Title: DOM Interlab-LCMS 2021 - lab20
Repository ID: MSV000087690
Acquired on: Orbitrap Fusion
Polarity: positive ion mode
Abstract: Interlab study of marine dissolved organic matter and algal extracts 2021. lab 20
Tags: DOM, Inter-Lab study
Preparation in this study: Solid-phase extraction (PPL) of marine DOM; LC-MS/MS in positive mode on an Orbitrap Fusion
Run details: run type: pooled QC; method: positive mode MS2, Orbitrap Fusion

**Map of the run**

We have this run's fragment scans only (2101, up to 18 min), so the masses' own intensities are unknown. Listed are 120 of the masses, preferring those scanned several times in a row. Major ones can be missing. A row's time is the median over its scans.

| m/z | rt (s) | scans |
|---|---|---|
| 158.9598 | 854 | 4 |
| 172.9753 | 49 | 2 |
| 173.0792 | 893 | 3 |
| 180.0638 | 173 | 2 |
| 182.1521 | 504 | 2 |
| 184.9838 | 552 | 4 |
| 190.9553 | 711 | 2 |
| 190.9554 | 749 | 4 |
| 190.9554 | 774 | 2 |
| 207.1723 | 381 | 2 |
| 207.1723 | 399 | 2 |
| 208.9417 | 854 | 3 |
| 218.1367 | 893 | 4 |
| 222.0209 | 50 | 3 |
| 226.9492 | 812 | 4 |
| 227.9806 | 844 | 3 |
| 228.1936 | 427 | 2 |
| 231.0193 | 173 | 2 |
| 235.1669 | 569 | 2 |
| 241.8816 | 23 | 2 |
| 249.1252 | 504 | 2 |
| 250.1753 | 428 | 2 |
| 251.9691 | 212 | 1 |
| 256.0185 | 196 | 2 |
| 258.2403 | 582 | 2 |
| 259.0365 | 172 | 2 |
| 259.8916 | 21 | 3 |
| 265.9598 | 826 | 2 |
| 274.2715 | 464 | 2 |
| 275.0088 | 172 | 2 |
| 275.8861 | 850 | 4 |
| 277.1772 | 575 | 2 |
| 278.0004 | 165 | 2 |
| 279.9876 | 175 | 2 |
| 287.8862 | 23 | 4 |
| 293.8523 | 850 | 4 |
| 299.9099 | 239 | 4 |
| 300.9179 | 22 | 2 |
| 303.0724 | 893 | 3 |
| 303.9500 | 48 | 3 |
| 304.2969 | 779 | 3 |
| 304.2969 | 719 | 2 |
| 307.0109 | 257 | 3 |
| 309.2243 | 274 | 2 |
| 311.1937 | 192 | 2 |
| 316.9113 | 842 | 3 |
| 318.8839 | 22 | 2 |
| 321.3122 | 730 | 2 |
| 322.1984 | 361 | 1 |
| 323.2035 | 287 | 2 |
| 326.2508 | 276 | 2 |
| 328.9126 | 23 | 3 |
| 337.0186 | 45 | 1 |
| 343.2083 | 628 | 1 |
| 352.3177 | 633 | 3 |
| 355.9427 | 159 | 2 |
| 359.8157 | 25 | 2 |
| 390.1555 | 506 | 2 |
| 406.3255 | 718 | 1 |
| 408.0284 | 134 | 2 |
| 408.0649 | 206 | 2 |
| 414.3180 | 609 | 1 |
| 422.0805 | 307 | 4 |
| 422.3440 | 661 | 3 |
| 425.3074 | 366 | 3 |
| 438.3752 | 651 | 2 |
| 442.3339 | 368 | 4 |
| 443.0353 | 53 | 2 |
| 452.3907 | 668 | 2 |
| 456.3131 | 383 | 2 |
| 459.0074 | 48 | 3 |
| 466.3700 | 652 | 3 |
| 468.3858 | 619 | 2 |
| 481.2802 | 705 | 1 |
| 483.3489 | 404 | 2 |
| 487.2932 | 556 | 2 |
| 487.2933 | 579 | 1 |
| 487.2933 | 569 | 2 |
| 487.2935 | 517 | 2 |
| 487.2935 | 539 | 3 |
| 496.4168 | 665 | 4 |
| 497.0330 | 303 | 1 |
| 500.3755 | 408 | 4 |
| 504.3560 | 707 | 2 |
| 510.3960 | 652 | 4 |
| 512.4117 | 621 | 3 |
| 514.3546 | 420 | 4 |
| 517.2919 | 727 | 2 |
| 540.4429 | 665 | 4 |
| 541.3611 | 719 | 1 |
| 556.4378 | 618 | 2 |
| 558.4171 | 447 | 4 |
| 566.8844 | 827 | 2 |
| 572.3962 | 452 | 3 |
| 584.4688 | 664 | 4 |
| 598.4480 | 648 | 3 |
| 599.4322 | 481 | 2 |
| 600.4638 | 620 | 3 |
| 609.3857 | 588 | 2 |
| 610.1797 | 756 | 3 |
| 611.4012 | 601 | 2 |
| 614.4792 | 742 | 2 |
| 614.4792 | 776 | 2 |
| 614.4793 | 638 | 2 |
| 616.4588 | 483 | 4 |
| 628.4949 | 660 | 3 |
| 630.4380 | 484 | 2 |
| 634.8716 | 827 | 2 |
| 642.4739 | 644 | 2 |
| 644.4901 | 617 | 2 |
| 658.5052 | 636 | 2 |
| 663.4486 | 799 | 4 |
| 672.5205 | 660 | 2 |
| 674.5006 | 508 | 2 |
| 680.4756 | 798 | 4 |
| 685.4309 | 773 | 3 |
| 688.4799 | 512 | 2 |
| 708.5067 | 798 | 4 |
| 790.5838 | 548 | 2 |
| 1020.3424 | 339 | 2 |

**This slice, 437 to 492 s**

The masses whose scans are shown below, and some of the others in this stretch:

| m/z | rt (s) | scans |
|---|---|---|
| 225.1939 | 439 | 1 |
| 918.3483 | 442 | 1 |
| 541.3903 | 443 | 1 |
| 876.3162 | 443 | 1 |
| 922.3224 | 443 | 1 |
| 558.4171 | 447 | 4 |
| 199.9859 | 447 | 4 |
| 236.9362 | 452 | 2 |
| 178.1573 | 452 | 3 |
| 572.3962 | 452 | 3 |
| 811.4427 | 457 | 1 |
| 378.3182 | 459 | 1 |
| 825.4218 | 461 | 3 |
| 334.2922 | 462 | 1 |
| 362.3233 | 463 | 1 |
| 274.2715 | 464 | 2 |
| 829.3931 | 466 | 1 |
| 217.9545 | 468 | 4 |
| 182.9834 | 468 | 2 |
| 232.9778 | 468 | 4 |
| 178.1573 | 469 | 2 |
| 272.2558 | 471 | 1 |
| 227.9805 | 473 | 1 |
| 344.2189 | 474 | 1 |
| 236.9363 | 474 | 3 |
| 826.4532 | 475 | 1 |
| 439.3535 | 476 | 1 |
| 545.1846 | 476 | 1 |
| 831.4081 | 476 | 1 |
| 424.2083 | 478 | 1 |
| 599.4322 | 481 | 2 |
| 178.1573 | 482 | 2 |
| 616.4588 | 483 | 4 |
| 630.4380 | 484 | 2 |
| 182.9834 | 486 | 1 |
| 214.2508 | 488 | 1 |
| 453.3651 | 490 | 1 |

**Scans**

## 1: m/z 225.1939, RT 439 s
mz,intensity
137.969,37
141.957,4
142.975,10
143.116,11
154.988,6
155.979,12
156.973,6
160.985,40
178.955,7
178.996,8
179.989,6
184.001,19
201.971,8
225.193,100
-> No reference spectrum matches. No formula scored well.

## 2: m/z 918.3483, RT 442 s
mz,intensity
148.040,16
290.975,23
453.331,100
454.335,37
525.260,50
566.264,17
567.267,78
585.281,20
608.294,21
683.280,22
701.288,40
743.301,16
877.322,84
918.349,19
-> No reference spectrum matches. No formula scored well.

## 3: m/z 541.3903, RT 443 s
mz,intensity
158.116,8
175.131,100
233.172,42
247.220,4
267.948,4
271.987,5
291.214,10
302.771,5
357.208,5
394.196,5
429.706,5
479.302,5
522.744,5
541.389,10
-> [M+H]+ of C27H56O10; best candidate, uncertain: PPG (9), CC(O)COC(C)COC(C)COC(C)COC(C)COC(C)COC(C)COC(C)COC(C)CO.
Structure candidates for C27H56O10 [M+H]+, most likely first:
- PPG (9), CC(O)COC(C)COC(C)COC(C)COC(C)COC(C)COC(C)COC(C)COC(C)CO: 59%
- other: 41%
Annotated peaks:
- m/z 175.131 C9H19O3+
- m/z 233.172 C12H25O4+
- m/z 291.214 C15H31O5+
- m/z 357.208 C15H33O9+
- m/z 541.389 C27H57O10+ precursor

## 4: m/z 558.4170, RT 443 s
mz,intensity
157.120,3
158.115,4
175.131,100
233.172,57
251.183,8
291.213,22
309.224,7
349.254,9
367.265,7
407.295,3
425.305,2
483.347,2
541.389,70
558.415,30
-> Elutes with scan 3, and the two masses fit one molecule, C27H56O10, as [M+H]+ there and [M+NH4]+ here. The ion is then C27H60NO10+.
Annotated peaks:
- m/z 175.131 C9H19O3+
- m/z 233.172 C12H25O4+
- m/z 251.183 C12H27O5+
- m/z 291.213 C15H31O5+
- m/z 309.224 C15H33O6+
- m/z 367.265 C18H39O7+
- m/z 541.389 C27H57O10+ loss of NH3
- m/z 558.415 C27H60NO10+ precursor

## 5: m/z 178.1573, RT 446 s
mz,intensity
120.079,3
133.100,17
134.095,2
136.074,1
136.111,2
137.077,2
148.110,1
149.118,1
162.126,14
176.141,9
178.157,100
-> Ion C12H20N+, likely [M+H]+ of C12H19N; structure open.
Structure candidates for C12H19N [M+H]+, most likely first:
- 2,6-Diisopropylaniline, CC(C)c1cccc(C(C)C)c1N: 31%
- other: 69%
Annotated peaks:
- m/z 120.079 C8H10N+ loss of C4H10
- m/z 133.100 C10H13+ loss of C2H7N
- m/z 134.095 C9H12N+ loss of C3H8
- m/z 136.111 C9H14N+ loss of C3H6
- m/z 148.110 C10H14N+ loss of C2H6
- m/z 162.126 C11H16N+ loss of CH4
- m/z 178.157 C12H20N+ precursor

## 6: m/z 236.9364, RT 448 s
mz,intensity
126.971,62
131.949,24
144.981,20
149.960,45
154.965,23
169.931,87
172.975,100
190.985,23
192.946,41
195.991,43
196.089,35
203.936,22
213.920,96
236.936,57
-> Reads as inorganic or metal-containing ion.

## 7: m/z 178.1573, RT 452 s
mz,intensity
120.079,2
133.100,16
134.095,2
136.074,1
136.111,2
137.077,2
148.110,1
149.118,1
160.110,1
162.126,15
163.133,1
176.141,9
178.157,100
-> Ion C12H20N+, likely [M+H]+ of C12H19N; structure open. Class: Benzene and substituted derivatives.
Structure candidates for C12H19N [M+H]+, most likely first:
- 2,6-Diisopropylaniline, CC(C)c1cccc(C(C)C)c1N: 31%
- other: 69%
Annotated peaks:
- m/z 120.079 C8H10N+ loss of C4H10
- m/z 133.100 C10H13+ loss of C2H7N
- m/z 134.095 C9H12N+ loss of C3H8
- m/z 136.111 C9H14N+ loss of C3H6
- m/z 148.110 C10H14N+ loss of C2H6
- m/z 162.126 C11H16N+ loss of CH4
- m/z 178.157 C12H20N+ precursor

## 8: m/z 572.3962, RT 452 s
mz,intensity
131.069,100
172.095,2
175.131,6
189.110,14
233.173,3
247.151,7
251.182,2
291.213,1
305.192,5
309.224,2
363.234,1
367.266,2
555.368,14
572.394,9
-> Ion C27H58NO11+, likely [M+NH4]+ of C27H54O11; structure open.
Structure candidates for C27H54O11 [M+NH4]+, most likely first:
- CC(O)COC(C)COC(C)COC(C)COC(C)COC(C)COC(C)COC(C)COC(C)C(=O)O (in silico): 11%
- CC(O)COC(C)COC(C)COC(C)COC(C)COC(C)COC(C)COC(C)COCCC(=O)O: 5%
- CC(O)COC(C)COC(C)COC(C)C(=O)OC(C)COC(C)COC(C)COC(C)COC(C)CO: 3%
- other: 81%
Annotated peaks:
- m/z 131.069 C6H11O3+
- m/z 175.131 C9H19O3+
- m/z 189.110 C9H17O4+
- m/z 247.151 C12H23O5+
- m/z 305.192 C15H29O6+
- m/z 555.368 C27H55O11+ loss of NH3
- m/z 572.394 C27H58NO11+ precursor

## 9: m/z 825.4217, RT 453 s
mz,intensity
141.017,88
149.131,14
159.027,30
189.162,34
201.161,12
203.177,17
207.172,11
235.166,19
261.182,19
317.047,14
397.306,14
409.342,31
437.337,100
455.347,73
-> Ion C42H65O16+, likely [M+H]+ of C42H64O16; structure open. Class: Prenol lipids.
Annotated peaks:
- m/z 141.017 C6H5O4+
- m/z 149.131 C11H17+
- m/z 159.027 C6H7O5+
- m/z 189.162 C14H21+
- m/z 201.161 C15H21+
- m/z 203.177 C15H23+
- m/z 207.172 C14H23O+
- m/z 235.166 C15H23O2+
- m/z 261.182 C17H25O2+
- m/z 317.047 C12H13O10+
- m/z 397.306 C27H41O2+
- m/z 409.342 C29H45O+
- m/z 437.337 C30H45O2+
- m/z 455.347 C30H47O3+

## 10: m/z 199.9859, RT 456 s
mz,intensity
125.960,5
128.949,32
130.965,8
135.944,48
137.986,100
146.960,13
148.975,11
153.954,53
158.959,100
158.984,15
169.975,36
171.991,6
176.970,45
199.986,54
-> Reads as inorganic or metal-containing ion.

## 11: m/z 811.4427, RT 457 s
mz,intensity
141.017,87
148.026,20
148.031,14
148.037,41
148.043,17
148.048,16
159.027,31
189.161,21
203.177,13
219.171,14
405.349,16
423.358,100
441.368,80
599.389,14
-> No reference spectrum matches. No formula scored well.

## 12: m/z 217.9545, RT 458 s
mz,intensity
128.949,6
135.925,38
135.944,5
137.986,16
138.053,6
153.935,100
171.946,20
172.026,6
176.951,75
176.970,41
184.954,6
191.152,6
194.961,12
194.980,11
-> Reads as inorganic or metal-containing ion.

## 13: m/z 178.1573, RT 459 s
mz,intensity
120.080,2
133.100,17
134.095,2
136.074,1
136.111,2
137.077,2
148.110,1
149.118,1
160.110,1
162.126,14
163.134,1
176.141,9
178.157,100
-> Ion C12H20N+, likely [M+H]+ of C12H19N; structure open. Class: Benzene and substituted derivatives.
Structure candidates for C12H19N [M+H]+, most likely first:
- 2,6-Diisopropylaniline, CC(C)c1cccc(C(C)C)c1N: 31%
- other: 69%
Annotated peaks:
- m/z 120.080 C8H10N+ loss of C4H10
- m/z 133.100 C10H13+ loss of C2H7N
- m/z 134.095 C9H12N+ loss of C3H8
- m/z 136.111 C9H14N+ loss of C3H6
- m/z 148.110 C10H14N+ loss of C2H6
- m/z 162.126 C11H16N+ loss of CH4
- m/z 178.157 C12H20N+ precursor

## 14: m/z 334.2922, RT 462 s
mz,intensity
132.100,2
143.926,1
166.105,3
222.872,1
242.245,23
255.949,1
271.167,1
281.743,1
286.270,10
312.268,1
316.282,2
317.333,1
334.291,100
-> Ion C18H40NO4+, likely [M+H]+ of C18H39NO4; structure open.
Structure candidates for C18H39NO4 [M+H]+, most likely first:
- CCCCCCCCCCCC[N+]([O-])(CCO)CCOCCO (in silico): 12%
- 3-[2,3-dihydroxypropyl(dodecyl)amino]propane-1,2-diol, CCCCCCCCCCCCN(CC(O)CO)CC(O)CO: 11%
- other: 77%
Annotated peaks:
- m/z 132.100 C6H14NO2+
- m/z 166.105 C6H16NO4+
- m/z 242.245 C15H32NO+ loss of C3H8O3
- m/z 286.270 C17H36NO2+ loss of CH4O2
- m/z 334.291 C18H40NO4+ precursor

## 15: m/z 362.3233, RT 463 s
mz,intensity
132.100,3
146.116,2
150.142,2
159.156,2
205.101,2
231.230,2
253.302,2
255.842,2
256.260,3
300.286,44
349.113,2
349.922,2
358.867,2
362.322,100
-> Best ion formula, uncertain: C20H44NO4+.
Annotated peaks:
- m/z 132.100 C6H14NO2+
- m/z 146.116 C7H16NO2+
- m/z 231.230 C14H31O2+
- m/z 256.260 C16H34NO+
- m/z 300.286 C18H38NO2+ loss of C2H6O2
- m/z 362.322 C20H44NO4+ precursor

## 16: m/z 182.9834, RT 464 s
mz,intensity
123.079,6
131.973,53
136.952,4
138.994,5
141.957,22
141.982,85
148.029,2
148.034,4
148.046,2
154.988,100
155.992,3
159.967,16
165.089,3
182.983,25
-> Reads as inorganic or metal-containing ion.

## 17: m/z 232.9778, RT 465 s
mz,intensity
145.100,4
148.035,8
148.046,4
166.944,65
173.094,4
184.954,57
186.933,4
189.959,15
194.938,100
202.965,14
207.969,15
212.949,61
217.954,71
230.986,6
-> Reads as inorganic or metal-containing ion.

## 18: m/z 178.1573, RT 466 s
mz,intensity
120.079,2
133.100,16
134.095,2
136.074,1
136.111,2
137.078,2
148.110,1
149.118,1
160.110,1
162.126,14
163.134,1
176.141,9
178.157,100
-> Ion C12H20N+, likely [M+H]+ of C12H19N; structure open. Class: Benzene and substituted derivatives.
Structure candidates for C12H19N [M+H]+, most likely first:
- 2,6-Diisopropylaniline, CC(C)c1cccc(C(C)C)c1N: 31%
- other: 69%
Annotated peaks:
- m/z 120.079 C8H10N+ loss of C4H10
- m/z 133.100 C10H13+ loss of C2H7N
- m/z 134.095 C9H12N+ loss of C3H8
- m/z 136.111 C9H14N+ loss of C3H6
- m/z 148.110 C10H14N+ loss of C2H6
- m/z 162.126 C11H16N+ loss of CH4
- m/z 178.157 C12H20N+ precursor

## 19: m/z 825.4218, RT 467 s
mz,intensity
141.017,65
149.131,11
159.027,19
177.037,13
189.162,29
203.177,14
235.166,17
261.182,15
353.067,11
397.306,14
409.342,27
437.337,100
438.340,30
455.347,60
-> Ion C42H65O16+, likely [M+H]+ of C42H64O16; structure open. Class: Prenol lipids.
Annotated peaks:
- m/z 141.017 C6H5O4+
- m/z 149.131 C11H17+
- m/z 159.027 C6H7O5+
- m/z 177.037 C6H9O6+
- m/z 189.162 C14H21+
- m/z 203.177 C15H23+
- m/z 235.166 C15H23O2+
- m/z 261.182 C17H25O2+
- m/z 353.067 C12H17O12+
- m/z 397.306 C27H41O2+
- m/z 409.342 C29H45O+
- m/z 437.337 C30H45O2+
- m/z 455.347 C30H47O3+

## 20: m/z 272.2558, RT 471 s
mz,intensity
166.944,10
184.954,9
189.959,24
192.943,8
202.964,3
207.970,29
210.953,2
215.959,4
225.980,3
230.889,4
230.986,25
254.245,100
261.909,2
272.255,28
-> Ion C16H34NO2+, likely [M+H]+ of C16H33NO2; structure open.
Annotated peaks:
- m/z 254.245 C16H32NO+ loss of H2O
- m/z 272.255 C16H34NO2+ precursor

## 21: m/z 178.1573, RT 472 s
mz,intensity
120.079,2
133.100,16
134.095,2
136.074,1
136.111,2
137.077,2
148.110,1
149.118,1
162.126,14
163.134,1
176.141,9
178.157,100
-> Ion C12H20N+, likely [M+H]+ of C12H19N; structure open. Class: Benzene and substituted derivatives.
Structure candidates for C12H19N [M+H]+, most likely first:
- 2,6-Diisopropylaniline, CC(C)c1cccc(C(C)C)c1N: 31%
- other: 69%
Annotated peaks:
- m/z 120.079 C8H10N+ loss of C4H10
- m/z 133.100 C10H13+ loss of C2H7N
- m/z 134.095 C9H12N+ loss of C3H8
- m/z 136.111 C9H14N+ loss of C3H6
- m/z 148.110 C10H14N+ loss of C2H6
- m/z 162.126 C11H16N+ loss of CH4
- m/z 178.157 C12H20N+ precursor

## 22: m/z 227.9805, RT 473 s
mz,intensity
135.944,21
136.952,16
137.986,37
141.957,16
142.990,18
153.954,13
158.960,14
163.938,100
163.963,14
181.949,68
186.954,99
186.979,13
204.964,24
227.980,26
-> Reads as inorganic or metal-containing ion.

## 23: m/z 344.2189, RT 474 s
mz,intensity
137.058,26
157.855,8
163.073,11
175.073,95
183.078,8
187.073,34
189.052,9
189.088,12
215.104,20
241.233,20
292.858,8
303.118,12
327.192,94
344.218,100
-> Composition C21H30NO3+; not identified further.
Annotated peaks:
- m/z 137.058 C8H9O2+
- m/z 163.073 C10H11O2+
- m/z 175.073 C11H11O2+
- m/z 183.078 C13H11O+
- m/z 187.073 C12H11O2+
- m/z 189.052 C11H9O3+
- m/z 189.088 C12H13O2+
- m/z 215.104 C14H15O2+
- m/z 327.192 C21H27O3+ loss of NH3
- m/z 344.218 C21H30NO3+ precursor

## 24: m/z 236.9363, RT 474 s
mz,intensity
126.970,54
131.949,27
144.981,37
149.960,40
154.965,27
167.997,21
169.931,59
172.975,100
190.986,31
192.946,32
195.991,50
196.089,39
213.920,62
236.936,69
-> Reads as inorganic or metal-containing ion.

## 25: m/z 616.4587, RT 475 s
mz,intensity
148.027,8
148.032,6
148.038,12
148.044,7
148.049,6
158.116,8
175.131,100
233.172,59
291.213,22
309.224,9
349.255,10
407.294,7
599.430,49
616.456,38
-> [M+NH4]+ of C30H62O11; a weak lead is PPG (10), CC(O)COC(C)COC(C)COC(C)COC(C)COC(C)COC(C)COC(C)COC(C)COC(C)CO or something close to it.
Structure candidates for C30H62O11 [M+NH4]+, most likely first:
- PPG (10), CC(O)COC(C)COC(C)COC(C)COC(C)COC(C)COC(C)COC(C)COC(C)COC(C)CO: 27%
- other: 73%
Annotated peaks:
- m/z 158.116 C8H16NO2+
- m/z 175.131 C9H19O3+
- m/z 233.172 C12H25O4+
- m/z 291.213 C15H31O5+
- m/z 309.224 C15H33O6+
- m/z 599.430 C30H63O11+ loss of NH3
- m/z 616.456 C30H66NO11+ precursor

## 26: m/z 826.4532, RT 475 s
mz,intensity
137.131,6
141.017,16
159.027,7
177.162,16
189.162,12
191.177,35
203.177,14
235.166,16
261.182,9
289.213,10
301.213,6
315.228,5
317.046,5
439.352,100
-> Likely Oleanane -2H, +1O, 1COOH, O-HexA-HexA, CC1(C(=O)O)CCC2(C)CCC3(C)C(=CCC4C5(C)CCC(OC6OC(C(=O)O)C(O)C(O)C6OC6OC(C(=O)O)C(O)C(O)C6O)C(C)(C)C5CCC43C)C2C1 or a close isomer (C42H64O15, [M+NH4]+).
Structure candidates for C42H64O15 [M+NH4]+, most likely first:
- Oleanane -2H, +1O, 1COOH, O-HexA-HexA, CC1(C(=O)O)CCC2(C)CCC3(C)C(=CCC4C5(C)CCC(OC6OC(C(=O)O)C(O)C(O)C6OC6OC(C(=O)O)C(O)C(O)C6O)C(C)(C)C5CCC43C)C2C1: 47%
- CC1(C(=O)O)CCC2(C)CCC3(C)C(=CCC4C5(C)CC(OC6OC(C(=O)O)C(O)C(O)C6OC6OC(C(=O)O)C(O)C(O)C6O)CC(C)(C)C5CCC43C)C2C1: 3%
- other: 50%
Annotated peaks:
- m/z 137.131 C10H17+
- m/z 141.017 C6H5O4+
- m/z 159.027 C6H7O5+
- m/z 177.162 C13H21+
- m/z 189.162 C14H21+
- m/z 191.177 C14H23+
- m/z 203.177 C15H23+
- m/z 235.166 C15H23O2+
- m/z 261.182 C17H25O2+
- m/z 289.213 C19H29O2+
- m/z 301.213 C20H29O2+
- m/z 315.228 C21H31O2+
- m/z 317.046 C12H13O10+
- m/z 439.352 C30H47O2+

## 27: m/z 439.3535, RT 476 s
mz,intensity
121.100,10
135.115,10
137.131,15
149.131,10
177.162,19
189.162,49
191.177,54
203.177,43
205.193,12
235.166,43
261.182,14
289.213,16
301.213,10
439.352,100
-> Composition C30H47O2+; not identified further.
Annotated peaks:
- m/z 121.100 C9H13+
- m/z 135.115 C10H15+
- m/z 137.131 C10H17+
- m/z 149.131 C11H17+
- m/z 177.162 C13H21+
- m/z 189.162 C14H21+
- m/z 191.177 C14H23+
- m/z 203.177 C15H23+
- m/z 205.193 C15H25+
- m/z 235.166 C15H23O2+
- m/z 261.182 C17H25O2+
- m/z 289.213 C19H29O2+
- m/z 301.213 C20H29O2+
- m/z 439.352 C30H47O2+ precursor

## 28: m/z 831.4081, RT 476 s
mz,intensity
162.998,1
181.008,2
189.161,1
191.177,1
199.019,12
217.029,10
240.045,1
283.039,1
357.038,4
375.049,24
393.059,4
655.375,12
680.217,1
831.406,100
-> Comes out with scan 26, and together they fit one molecule, C42H64O15, as [M+NH4]+ there and [M+Na]+ here. So this ion is probably C42H64NaO15+.
Structure candidates for C42H64O15 [M+Na]+, most likely first:
- Oleanane -2H, +1O, 1COOH, O-HexA-HexA, CC1(C(=O)O)CCC2(C)CCC3(C)C(=CCC4C5(C)CCC(OC6OC(C(=O)O)C(O)C(O)C6OC6OC(C(=O)O)C(O)C(O)C6O)C(C)(C)C5CCC43C)C2C1: 10%
- other: 90%
Annotated peaks:
- m/z 162.998 C6H4NaO4+
- m/z 181.008 C6H6NaO5+
- m/z 199.019 C6H8NaO6+
- m/z 217.029 C6H10NaO7+
- m/z 283.039 C10H12NaO8+
- m/z 357.038 C12H14NaO11+
- m/z 375.049 C12H16NaO12+
- m/z 393.059 C12H18NaO13+
- m/z 655.375 C36H56NaO9+
- m/z 831.406 C42H64NaO15+ precursor

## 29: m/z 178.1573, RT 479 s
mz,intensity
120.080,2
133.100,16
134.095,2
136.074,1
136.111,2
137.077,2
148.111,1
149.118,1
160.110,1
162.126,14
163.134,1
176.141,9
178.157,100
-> Ion C12H20N+, likely [M+H]+ of C12H19N; structure open. Class: Benzene and substituted derivatives.
Structure candidates for C12H19N [M+H]+, most likely first:
- 2,6-Diisopropylaniline, CC(C)c1cccc(C(C)C)c1N: 31%
- other: 69%
Annotated peaks:
- m/z 120.080 C8H10N+ loss of C4H10
- m/z 133.100 C10H13+ loss of C2H7N
- m/z 134.095 C9H12N+ loss of C3H8
- m/z 136.111 C9H14N+ loss of C3H6
- m/z 148.111 C10H14N+ loss of C2H6
- m/z 162.126 C11H16N+ loss of CH4
- m/z 178.157 C12H20N+ precursor

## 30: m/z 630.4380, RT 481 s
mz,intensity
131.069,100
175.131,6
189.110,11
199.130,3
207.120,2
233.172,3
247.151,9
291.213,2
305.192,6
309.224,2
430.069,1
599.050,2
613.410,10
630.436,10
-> Best ion formula, uncertain: C30H64NO12+.
Structure candidates for C30H60O12 [M+NH4]+, most likely first:
- CC(O)COC(C)COC(C)COC(C)COC(C)COC(C)COC(C)COC(C)COC(C)COCCC(=O)O: 6%
- CC(O)COC(C)COC(C)COC(C)COC(C)COC(C)COC(C)COC(C)COC(C)COC(C)C(=O)O (in silico): 5%
- other: 89%
Annotated peaks:
- m/z 131.069 C6H11O3+
- m/z 175.131 C9H19O3+
- m/z 189.110 C9H17O4+
- m/z 247.151 C12H23O5+
- m/z 305.192 C15H29O6+
- m/z 613.410 C30H61O12+ loss of NH3
- m/z 630.436 C30H64NO12+ precursor

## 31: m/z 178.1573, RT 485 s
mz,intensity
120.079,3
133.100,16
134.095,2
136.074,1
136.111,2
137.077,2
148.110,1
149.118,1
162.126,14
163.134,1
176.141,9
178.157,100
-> Ion C12H20N+, likely [M+H]+ of C12H19N; structure open. Class: Benzene and substituted derivatives.
Structure candidates for C12H19N [M+H]+, most likely first:
- 2,6-Diisopropylaniline, CC(C)c1cccc(C(C)C)c1N: 31%
- other: 69%
Annotated peaks:
- m/z 120.079 C8H10N+ loss of C4H10
- m/z 133.100 C10H13+ loss of C2H7N
- m/z 134.095 C9H12N+ loss of C3H8
- m/z 136.111 C9H14N+ loss of C3H6
- m/z 148.110 C10H14N+ loss of C2H6
- m/z 162.126 C11H16N+ loss of CH4
- m/z 178.157 C12H20N+ precursor

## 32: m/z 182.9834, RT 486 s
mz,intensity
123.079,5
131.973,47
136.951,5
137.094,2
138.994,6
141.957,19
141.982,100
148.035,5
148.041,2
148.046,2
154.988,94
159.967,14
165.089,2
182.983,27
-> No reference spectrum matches. No formula scored well. Precursor loses CO to 154.988.

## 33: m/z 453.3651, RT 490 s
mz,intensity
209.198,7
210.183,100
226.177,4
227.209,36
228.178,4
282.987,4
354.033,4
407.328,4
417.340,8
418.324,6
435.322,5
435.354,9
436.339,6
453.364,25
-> Best ion formula, uncertain: C26H49N2O4+.
Annotated peaks:
- m/z 209.198 C13H25N2+
- m/z 210.183 C13H24NO+
- m/z 226.177 C13H24NO2+
- m/z 227.209 C13H27N2O+
- m/z 435.354 C26H47N2O3+ loss of H2O
- m/z 453.364 C26H49N2O4+ precursor

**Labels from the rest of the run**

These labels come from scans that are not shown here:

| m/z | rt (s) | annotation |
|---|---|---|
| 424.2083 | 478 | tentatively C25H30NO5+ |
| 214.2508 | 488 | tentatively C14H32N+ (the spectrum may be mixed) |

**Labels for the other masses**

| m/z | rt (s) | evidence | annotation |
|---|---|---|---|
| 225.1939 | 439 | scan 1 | unlabelled |
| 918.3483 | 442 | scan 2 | unlabelled |
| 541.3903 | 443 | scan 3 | tentatively PPG (9), C27H56O10 [M+H]+, usually a lab contaminant |
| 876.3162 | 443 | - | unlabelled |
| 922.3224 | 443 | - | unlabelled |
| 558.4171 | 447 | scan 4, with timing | probably [M+NH4]+ of the molecule that gives 541.3903 (tentatively PPG (9)), usually a lab contaminant |
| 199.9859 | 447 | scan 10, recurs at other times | probably an inorganic or metal-containing ion (perhaps background, or a peak's tail) |
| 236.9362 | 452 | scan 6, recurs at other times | probably an inorganic or metal-containing ion (perhaps background, or a peak's tail) |
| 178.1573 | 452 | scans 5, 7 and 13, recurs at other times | probably C12H19N [M+H]+ (perhaps background, or a peak's tail) |
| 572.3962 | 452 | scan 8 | probably C27H54O11 [M+NH4]+ |
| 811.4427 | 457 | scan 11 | unlabelled |
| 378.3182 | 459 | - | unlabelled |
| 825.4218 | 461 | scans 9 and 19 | probably C42H64O16 [M+H]+ |
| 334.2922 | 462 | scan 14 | probably C18H39NO4 [M+H]+ |
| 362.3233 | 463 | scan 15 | tentatively C20H44NO4+ |
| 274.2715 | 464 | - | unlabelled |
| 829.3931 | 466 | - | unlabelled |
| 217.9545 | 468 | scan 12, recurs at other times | probably an inorganic or metal-containing ion (perhaps background, or a peak's tail) |
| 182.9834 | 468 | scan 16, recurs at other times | probably an inorganic or metal-containing ion (perhaps background, or a peak's tail) |
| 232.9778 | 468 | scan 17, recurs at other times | probably an inorganic or metal-containing ion (perhaps background, or a peak's tail) |
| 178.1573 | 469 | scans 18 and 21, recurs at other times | probably C12H19N [M+H]+ (perhaps background, or a peak's tail) |
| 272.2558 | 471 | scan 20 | probably C16H33NO2 [M+H]+ |
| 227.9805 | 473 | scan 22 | probably an inorganic or metal-containing ion |
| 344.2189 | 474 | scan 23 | C21H30NO3+ |
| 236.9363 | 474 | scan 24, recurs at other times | probably an inorganic or metal-containing ion (perhaps background, or a peak's tail) |
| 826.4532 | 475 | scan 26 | likely Oleanane -2H, +1O, 1COOH, O-HexA-HexA or an isomer, C42H64O15 [M+NH4]+ |
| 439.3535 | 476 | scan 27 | C30H47O2+ |
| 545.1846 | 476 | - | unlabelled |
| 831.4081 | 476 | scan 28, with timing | probably [M+Na]+ of the molecule that gives 826.4532 (likely Oleanane -2H, +1O, 1COOH, O-HexA-HexA or an isomer) |
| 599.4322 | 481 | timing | probably [M+H]+ of the molecule that gives 616.4588 (tentatively PPG (10) or an isomer), usually a lab contaminant |
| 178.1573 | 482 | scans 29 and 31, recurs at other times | probably C12H19N [M+H]+ (perhaps background, or a peak's tail) |
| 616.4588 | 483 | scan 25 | tentatively PPG (10) or an isomer, C30H62O11 [M+NH4]+, usually a lab contaminant |
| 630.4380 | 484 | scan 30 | tentatively C30H64NO12+ |
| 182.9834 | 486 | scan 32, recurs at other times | unlabelled (perhaps background, or a peak's tail) |
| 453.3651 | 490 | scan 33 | tentatively C26H49N2O4+ |

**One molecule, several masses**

- At 443 s, 2 masses probably come from one molecule, tentatively PPG (9) (C27H56O10), usually a lab contaminant: 541.3903 [M+H]+ and 558.4171 [M+NH4]+.
- At 475 s, 2 masses probably come from one molecule, likely Oleanane -2H, +1O, 1COOH, O-HexA-HexA or an isomer (C42H64O15): 826.4532 [M+NH4]+ and 831.4081 [M+Na]+.
- At 483 s, 2 masses probably come from one molecule, tentatively PPG (10) or an isomer (C30H62O11), usually a lab contaminant: 616.4588 [M+NH4]+ and 599.4322 [M+H]+.